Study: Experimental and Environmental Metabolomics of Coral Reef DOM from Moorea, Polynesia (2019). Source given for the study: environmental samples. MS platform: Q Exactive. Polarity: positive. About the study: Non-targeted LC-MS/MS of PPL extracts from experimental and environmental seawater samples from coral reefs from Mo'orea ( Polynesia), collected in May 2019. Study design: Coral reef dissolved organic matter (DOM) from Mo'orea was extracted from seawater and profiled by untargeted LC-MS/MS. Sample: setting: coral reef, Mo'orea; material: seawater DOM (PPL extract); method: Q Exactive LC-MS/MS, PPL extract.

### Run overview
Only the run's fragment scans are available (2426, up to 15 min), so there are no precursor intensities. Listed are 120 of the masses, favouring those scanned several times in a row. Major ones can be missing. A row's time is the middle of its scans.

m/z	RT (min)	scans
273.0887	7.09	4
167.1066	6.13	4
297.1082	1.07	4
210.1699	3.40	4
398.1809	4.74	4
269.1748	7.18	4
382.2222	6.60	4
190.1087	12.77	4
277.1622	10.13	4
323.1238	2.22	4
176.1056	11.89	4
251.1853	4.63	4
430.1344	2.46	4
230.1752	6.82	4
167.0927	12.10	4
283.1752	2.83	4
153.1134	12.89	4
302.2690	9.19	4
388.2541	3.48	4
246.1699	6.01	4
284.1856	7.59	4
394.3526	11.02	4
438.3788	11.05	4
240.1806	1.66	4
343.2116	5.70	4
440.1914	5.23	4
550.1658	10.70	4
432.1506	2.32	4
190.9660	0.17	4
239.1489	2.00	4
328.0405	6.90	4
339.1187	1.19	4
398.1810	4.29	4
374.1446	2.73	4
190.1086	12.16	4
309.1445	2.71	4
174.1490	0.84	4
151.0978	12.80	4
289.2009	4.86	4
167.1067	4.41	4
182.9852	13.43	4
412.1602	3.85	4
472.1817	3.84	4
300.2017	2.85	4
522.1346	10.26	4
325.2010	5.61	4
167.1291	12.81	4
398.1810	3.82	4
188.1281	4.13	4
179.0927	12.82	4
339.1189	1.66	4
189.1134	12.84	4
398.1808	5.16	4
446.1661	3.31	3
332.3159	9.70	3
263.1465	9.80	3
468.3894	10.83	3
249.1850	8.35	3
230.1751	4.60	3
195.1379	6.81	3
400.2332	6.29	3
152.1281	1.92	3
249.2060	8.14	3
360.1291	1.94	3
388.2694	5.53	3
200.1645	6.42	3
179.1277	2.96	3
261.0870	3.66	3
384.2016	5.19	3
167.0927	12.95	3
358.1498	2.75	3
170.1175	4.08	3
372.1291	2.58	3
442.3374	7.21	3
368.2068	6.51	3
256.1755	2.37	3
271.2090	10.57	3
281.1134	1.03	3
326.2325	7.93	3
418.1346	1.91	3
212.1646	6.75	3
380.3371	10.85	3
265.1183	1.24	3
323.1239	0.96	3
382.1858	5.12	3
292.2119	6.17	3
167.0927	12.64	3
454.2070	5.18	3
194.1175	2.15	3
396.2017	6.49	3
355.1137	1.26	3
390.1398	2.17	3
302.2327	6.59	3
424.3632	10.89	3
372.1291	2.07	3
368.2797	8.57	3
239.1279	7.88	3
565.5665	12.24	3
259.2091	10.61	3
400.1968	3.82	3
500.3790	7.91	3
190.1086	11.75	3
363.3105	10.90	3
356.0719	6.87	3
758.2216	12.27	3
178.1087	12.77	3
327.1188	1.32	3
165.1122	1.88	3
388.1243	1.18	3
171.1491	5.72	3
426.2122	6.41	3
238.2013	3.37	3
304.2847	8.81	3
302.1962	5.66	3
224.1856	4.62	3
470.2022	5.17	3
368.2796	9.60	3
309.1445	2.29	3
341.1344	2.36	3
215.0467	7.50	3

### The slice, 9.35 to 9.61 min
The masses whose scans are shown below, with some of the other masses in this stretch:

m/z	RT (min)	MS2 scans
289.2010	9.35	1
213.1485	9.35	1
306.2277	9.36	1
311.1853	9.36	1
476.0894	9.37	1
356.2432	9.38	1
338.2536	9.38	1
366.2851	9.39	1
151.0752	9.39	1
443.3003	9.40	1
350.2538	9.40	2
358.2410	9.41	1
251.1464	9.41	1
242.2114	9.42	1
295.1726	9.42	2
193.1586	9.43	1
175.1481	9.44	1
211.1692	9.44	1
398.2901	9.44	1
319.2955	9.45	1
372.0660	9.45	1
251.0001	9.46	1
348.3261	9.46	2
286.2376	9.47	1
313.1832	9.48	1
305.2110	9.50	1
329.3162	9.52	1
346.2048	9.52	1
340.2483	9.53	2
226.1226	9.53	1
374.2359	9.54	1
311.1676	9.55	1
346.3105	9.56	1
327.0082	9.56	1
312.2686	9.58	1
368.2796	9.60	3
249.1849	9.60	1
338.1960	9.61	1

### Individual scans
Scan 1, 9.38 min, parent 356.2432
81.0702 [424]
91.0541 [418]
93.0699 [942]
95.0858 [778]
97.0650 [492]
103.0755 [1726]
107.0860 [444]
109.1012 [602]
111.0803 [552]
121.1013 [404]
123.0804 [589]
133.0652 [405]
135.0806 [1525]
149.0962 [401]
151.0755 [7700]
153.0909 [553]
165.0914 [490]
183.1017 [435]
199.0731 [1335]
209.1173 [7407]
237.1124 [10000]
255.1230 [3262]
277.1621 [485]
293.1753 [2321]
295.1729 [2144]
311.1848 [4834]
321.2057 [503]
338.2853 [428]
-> Likely formula C19H30O5 ([M+NH4]+, ion C19H34NO5+).
Fragment ions:
81.0702 = C6H9+
91.0541 = C7H7+
93.0699 = C7H9+
95.0858 = C7H11+
97.0650 = C6H9O+
103.0755 = C5H11O2+
107.0860 = C8H11+
109.1012 = C8H13+
111.0803 = C7H11O+
121.1013 = C9H13+
123.0804 = C8H11O+
133.0652 = C9H9O+
135.0806 = C9H11O+
149.0962 = C10H13O+
151.0755 = C9H11O2+
153.0909 = C9H13O2+
165.0914 = C10H13O2+
183.1017 = C10H15O3+
209.1173 = C12H17O3+
255.1230 = C13H19O5+
293.1753 = C17H25O4+
311.1848 = C17H27O5+
321.2057 = C19H29O4+

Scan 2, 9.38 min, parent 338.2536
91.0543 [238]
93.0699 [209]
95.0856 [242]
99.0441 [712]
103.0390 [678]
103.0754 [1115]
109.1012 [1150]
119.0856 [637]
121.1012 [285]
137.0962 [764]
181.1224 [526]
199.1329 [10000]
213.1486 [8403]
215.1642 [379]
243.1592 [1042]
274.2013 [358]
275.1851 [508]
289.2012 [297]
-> Likely formula C16H32O6 ([M+NH4]+, ion C16H36NO6+). Much of the strong signal is not assigned to this ion.

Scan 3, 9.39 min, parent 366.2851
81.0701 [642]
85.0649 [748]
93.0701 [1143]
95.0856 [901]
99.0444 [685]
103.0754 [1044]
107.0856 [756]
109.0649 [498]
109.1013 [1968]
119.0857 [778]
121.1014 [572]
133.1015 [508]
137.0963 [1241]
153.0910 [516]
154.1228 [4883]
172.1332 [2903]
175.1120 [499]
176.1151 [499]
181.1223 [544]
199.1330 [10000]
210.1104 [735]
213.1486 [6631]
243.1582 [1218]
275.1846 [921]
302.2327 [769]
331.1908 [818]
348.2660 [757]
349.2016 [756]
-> Ion formula probably C18H40NO6+. Another ion of the same compound would help confirm this.
Fragment ions:
81.0701 = C6H9+
85.0649 = C5H9O+
93.0701 = C7H9+
95.0856 = C7H11+
99.0444 = C5H7O2+
103.0754 = C5H11O2+
107.0856 = C8H11+
109.0649 = C7H9O+
109.1013 = C8H13+
119.0857 = C9H11+
121.1014 = C9H13+
133.1015 = C10H13+
137.0963 = C9H13O+
153.0910 = C9H13O2+
154.1228 = C9H16NO+
172.1332 = C9H18NO2+
175.1120 = C12H15O+
181.1223 = C11H17O2+
199.1330 = C11H19O3+
302.2327 = C16H32NO4+

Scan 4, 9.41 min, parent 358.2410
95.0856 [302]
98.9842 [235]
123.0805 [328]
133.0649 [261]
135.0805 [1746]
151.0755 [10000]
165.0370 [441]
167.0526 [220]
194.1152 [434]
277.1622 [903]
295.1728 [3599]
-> Ranked ion formulas (unconfirmed): C19H36NO3S+ 0.86. If right, neutral C19H35NO3S, [M+H]+. If C19H36NO3S+: fragments: 295.1728 C17H27O2S+, 277.1622 C17H25OS+, 165.0370 C9H9OS+, 151.0755 C9H11O2+, 135.0805 C9H11O+. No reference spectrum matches.

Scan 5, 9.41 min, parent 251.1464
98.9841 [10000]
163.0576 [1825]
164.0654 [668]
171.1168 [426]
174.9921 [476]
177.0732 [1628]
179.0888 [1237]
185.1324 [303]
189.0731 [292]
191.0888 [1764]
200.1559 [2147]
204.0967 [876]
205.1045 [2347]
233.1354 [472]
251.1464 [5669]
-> Ion formula probably C15H23OS+. A better scan would help confirm this.
Fragment ions:
163.0576 = C10H11S+
171.1168 = C13H15+
177.0732 = C11H13S+
179.0888 = C11H15S+
191.0888 = C12H15S+
200.1559 = C15H20+•
205.1045 = C13H17S+
233.1354 = C15H21S+
251.1464 = C15H23OS+ (precursor)

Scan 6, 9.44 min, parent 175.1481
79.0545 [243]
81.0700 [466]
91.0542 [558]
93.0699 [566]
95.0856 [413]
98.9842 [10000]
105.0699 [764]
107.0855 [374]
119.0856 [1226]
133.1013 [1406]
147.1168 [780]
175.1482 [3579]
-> Ion formula C13H19+; adduct and structure open. May be an in-source fragment. Much of the strong signal is not assigned to this ion.

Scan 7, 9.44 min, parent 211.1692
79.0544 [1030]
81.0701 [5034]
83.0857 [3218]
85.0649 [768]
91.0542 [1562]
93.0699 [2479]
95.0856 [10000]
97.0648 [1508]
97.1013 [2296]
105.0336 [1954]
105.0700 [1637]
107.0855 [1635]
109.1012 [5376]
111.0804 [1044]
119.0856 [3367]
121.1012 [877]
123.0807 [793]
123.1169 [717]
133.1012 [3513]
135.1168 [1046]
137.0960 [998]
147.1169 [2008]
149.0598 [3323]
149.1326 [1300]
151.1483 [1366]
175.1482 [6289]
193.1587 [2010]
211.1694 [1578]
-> Likely the lipid FA 13:1;O (C13H24O3, [M+H-H2O]+).
Fragment ions:
79.0544 = C6H7+
81.0701 = C6H9+
83.0857 = C6H11+
85.0649 = C5H9O+
91.0542 = C7H7+
93.0699 = C7H9+
95.0856 = C7H11+
97.0648 = C6H9O+
97.1013 = C7H13+
105.0700 = C8H9+
107.0855 = C8H11+
109.1012 = C8H13+
111.0804 = C7H11O+
121.1012 = C9H13+
123.0807 = C8H11O+
123.1169 = C9H15+
133.1012 = C10H13+
135.1168 = C10H15+
137.0960 = C9H13O+
147.1169 = C11H15+
149.1326 = C11H17+
151.1483 = C11H19+
175.1482 = C13H19+
193.1587 = C13H21O+
211.1694 = C13H23O2+ (precursor)

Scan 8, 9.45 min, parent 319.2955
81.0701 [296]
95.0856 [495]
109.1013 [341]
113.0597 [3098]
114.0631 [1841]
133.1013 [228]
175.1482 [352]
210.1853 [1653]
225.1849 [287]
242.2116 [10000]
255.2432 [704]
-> Ion formula probably C17H39N2O3+. Another ion of the same compound would help confirm this.
Fragment ions:
95.0856 = C7H11+
113.0597 = C6H9O2+
242.2116 = C14H28NO2+
255.2432 = C15H31N2O+

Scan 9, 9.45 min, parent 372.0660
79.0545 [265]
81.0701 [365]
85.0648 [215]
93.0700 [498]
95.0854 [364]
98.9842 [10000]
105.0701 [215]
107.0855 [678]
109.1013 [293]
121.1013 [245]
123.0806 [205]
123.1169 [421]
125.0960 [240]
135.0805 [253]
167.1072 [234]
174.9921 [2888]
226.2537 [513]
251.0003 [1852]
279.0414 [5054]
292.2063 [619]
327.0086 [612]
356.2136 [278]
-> Ion formula probably C11H26Cl3NO4P+.
Fragment ions:
93.0700 = C7H9+
107.0855 = C8H11+
123.1169 = C9H15+
327.0086 = C9H19Cl3O4P+

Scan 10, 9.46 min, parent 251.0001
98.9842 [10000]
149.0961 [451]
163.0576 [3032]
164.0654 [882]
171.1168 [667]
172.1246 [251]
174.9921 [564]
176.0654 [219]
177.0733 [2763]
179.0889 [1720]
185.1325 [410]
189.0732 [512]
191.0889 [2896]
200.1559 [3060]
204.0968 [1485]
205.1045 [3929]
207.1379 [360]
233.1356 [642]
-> [M+H]+ of C6H13Cl2O4P; best candidate, uncertain: Bis-(1-chloro-2-propyl) phosphate, CC(CCl)OP(=O)(O)OC(C)CCl.

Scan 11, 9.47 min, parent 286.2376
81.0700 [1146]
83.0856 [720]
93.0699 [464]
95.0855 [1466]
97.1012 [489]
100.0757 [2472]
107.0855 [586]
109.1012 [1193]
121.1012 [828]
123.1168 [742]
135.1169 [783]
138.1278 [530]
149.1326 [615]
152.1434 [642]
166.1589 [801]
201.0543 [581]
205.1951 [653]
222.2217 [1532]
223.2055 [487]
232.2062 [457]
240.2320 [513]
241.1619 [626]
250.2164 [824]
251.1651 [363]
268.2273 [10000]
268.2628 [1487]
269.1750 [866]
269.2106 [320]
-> [M+H]+ of C16H31NO3; a weak lead is Gly-C14:0, CCCCCCCCCCCCCC(=O)NCC(=O)O or something close to it.
Fragment ions:
81.0700 = C6H9+
83.0856 = C6H11+
93.0699 = C7H9+
95.0855 = C7H11+
97.1012 = C7H13+
100.0757 = C5H10NO+
107.0855 = C8H11+
109.1012 = C8H13+
121.1012 = C9H13+
123.1168 = C9H15+
135.1169 = C10H15+
138.1278 = C9H16N+
149.1326 = C11H17+
152.1434 = C10H18N+
166.1589 = C11H20N+
205.1951 = C15H25+
222.2217 = C15H28N+
223.2055 = C15H27O+
232.2062 = C16H26N+
240.2320 = C15H30NO+
250.2164 = C16H28NO+
268.2273 = C16H30NO2+

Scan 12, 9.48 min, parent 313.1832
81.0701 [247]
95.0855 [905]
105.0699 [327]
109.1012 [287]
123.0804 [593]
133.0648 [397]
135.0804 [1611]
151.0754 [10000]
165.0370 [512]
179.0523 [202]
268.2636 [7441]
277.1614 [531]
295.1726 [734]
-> Ion formula probably C17H29O3S+.
Fragment ions:
95.0855 = C7H11+
123.0804 = C8H11O+
135.0804 = C9H11O+
151.0754 = C9H11O2+
165.0370 = C9H9OS+
277.1614 = C17H25OS+
295.1726 = C17H27O2S+

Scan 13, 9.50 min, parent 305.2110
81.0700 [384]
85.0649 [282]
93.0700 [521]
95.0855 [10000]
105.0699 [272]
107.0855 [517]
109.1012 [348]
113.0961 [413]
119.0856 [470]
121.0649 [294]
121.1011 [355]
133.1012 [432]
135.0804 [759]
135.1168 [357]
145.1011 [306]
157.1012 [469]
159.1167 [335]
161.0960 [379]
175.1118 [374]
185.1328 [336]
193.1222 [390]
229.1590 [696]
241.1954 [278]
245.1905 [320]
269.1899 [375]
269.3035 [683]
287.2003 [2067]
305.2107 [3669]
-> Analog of Isopetasol (CC(C)=C1CC2(C)C(=CC1=O)CCC(O)C2C); mass difference +70.0419, +C4H6O. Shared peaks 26, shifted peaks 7. Ion C19H29O3+, neutral C19H28O3. Treat the relationship as a lead only.
Fragment ions:
81.0700 = C6H9+
93.0700 = C7H9+
95.0855 = C7H11+
105.0699 = C8H9+
107.0855 = C8H11+
109.1012 = C8H13+
113.0961 = C7H13O+
119.0856 = C9H11+
121.0649 = C8H9O+
121.1011 = C9H13+
133.1012 = C10H13+
135.0804 = C9H11O+
135.1168 = C10H15+
145.1011 = C11H13+
157.1012 = C12H13+
159.1167 = C12H15+
161.0960 = C11H13O+
175.1118 = C12H15O+
193.1222 = C12H17O2+
229.1590 = C16H21O+
245.1905 = C17H25O+
269.1899 = C19H25O+
287.2003 = C19H27O2+
305.2107 = C19H29O3+ (precursor)

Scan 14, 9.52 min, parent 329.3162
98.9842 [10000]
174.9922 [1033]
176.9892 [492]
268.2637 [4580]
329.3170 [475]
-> Likely formula C19H40N2O2 ([M+H]+, ion C19H41N2O2+). Much of the strong signal is not assigned to this ion.

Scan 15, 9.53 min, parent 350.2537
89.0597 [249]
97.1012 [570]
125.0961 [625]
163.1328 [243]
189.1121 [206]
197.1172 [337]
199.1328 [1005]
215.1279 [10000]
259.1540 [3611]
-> Ion formula C17H36NO6+; adduct and structure open. Much of the strong signal is not assigned to this ion.

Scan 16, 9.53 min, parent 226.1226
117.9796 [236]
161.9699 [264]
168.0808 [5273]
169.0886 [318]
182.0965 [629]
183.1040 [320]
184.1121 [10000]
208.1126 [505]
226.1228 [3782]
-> Likely formula C15H15NO ([M+H]+, ion C15H16NO+).
Fragment ions:
168.0808 = C12H10N+
182.0965 = C13H12N+
184.1121 = C13H14N+
208.1126 = C15H14N+
226.1228 = C15H16NO+ (precursor)

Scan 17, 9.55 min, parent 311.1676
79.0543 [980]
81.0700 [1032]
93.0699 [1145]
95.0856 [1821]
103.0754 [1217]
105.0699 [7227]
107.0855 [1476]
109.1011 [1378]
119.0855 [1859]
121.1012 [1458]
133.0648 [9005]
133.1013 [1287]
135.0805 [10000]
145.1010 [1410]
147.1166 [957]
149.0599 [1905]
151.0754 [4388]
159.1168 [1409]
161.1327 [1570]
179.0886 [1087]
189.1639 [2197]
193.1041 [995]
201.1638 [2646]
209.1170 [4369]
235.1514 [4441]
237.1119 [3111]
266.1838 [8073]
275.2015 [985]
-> Low-mass fragments fit 161.1327 C12H17+, 159.1168 C12H15+, 151.0754 C9H11O2+, 147.1166 C11H15+, 145.1010 C11H13+, 135.0805 C9H11O+, 133.1013 C10H13+, 121.1012 C9H13+, 119.0855 C9H11+, 109.1011 C8H13+, 107.0855 C8H11+, 105.0699 C8H9+, 103.0754 C5H11O2+, 95.0856 C7H11+, 93.0699 C7H9+, 81.0700 C6H9+, 79.0543 C6H7+. No confident formula. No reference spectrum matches.

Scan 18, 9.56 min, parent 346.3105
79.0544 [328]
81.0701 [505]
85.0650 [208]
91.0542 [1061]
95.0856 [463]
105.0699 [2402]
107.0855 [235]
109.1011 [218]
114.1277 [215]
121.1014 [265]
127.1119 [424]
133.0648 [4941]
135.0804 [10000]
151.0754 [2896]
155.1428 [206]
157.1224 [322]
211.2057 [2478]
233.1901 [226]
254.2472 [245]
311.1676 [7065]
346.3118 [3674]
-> Ion formula probably C23H40NO+.
Fragment ions:
81.0701 = C6H9+
91.0542 = C7H7+
95.0856 = C7H11+
105.0699 = C8H9+
127.1119 = C8H15O+
133.0648 = C9H9O+
135.0804 = C9H11O+
211.2057 = C14H27O+
346.3118 = C23H40NO+ (precursor)

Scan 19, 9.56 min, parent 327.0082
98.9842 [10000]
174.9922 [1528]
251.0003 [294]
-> Ion formula probably C9H19Cl3O4P+.
Structure candidates for C9H18Cl3O4P [M+H]+, most likely first:
Tris(2-chloropropyl) phosphate, CC(Cl)COP(=O)(OCC(C)Cl)OCC(C)Cl 38%
Tris(1-chloro-2-propyl)phosphate, CC(CCl)OP(=O)(OC(C)CCl)OC(C)CCl 17%
bis(1-chloropropan-2-yl) 2-chloropropyl phosphate, CC(Cl)COP(=O)(OC(C)CCl)OC(C)CCl 6%
1-chloropropan-2-yl bis(2-chloropropyl) phosphate, CC(Cl)COP(=O)(OCC(C)Cl)OC(C)CCl 4%
Tris(3-chloropropyl) phosphate, O=P(OCCCCl)(OCCCCl)OCCCCl 4%
none of these 31%

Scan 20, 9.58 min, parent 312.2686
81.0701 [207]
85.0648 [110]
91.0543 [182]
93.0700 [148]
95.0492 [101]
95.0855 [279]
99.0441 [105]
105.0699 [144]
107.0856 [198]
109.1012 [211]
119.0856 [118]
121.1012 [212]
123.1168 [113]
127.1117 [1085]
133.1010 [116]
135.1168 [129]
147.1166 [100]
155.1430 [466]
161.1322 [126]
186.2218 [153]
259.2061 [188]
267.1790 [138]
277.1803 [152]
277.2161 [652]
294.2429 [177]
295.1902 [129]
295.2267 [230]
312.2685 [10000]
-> Low-mass fragments fit 161.1322 C12H17+, 147.1166 C11H15+, 135.1168 C10H15+, 133.1010 C10H13+, 123.1168 C9H15+, 121.1012 C9H13+, 119.0856 C9H11+, 109.1012 C8H13+, 107.0856 C8H11+, 105.0699 C8H9+, 99.0441 C5H7O2+, 95.0855 C7H11+, 95.0492 C6H7O+, 93.0700 C7H9+, 91.0543 C7H7+, 85.0648 C5H9O+, 81.0701 C6H9+. Commonly read as 91.0543 (benzyl or tropylium), though other structures fit. No confident formula. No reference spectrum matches.

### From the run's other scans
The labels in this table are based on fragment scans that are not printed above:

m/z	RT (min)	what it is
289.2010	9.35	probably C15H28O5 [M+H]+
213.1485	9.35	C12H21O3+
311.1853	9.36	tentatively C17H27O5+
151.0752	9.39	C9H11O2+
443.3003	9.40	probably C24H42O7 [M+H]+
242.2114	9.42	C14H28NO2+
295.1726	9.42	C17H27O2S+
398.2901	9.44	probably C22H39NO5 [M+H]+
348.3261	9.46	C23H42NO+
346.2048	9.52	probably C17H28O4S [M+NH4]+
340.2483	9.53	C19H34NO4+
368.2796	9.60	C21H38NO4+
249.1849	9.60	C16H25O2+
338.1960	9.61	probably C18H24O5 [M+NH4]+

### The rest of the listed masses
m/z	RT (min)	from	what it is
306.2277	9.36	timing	probably [M+NH4]+ of the molecule that gives 289.2010 (C15H28O5)
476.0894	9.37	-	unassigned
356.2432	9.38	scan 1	probably C19H30O5 [M+NH4]+
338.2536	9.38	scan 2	probably C16H32O6 [M+NH4]+ (the spectrum may be mixed)
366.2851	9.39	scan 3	tentatively C18H40NO6+
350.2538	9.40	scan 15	probably C17H36NO6+ (the spectrum may be mixed)
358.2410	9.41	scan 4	unassigned
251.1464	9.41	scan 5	tentatively C15H23OS+
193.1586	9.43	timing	probably [M+H-2H2O]+ of the molecule that gives 211.1692 (likely FA 13:1;O)
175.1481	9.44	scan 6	probably C13H19+ (the spectrum may be mixed)
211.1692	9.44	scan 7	likely FA 13:1;O, C13H24O3 [M+H-H2O]+
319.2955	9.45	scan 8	tentatively C17H39N2O3+
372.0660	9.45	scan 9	tentatively C11H26Cl3NO4P+
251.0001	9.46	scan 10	tentatively Bis-(1-chloro-2-propyl) phosphate, C6H13Cl2O4P [M+H]+, usually a lab contaminant
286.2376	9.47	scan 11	tentatively Gly-C14:0 or an isomer, C16H31NO3 [M+H]+
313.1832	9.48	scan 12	tentatively C17H29O3S+
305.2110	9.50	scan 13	C19H29O3+
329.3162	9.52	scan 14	probably C19H40N2O2 [M+H]+ (the spectrum may be mixed)
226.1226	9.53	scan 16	probably C15H15NO [M+H]+
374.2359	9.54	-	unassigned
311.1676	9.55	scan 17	unassigned
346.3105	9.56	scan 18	tentatively C23H40NO+
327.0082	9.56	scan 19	tentatively C9H19Cl3O4P+
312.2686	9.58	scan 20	unassigned

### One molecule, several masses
- At 9.35 min, 2 masses probably come from one molecule, C15H28O5: 289.2010 [M+H]+ and 306.2277 [M+NH4]+.
- At 9.44 min, 2 masses probably come from one molecule, likely FA 13:1;O (C13H24O3): 211.1692 [M+H-H2O]+ and 193.1586 [M+H-2H2O]+.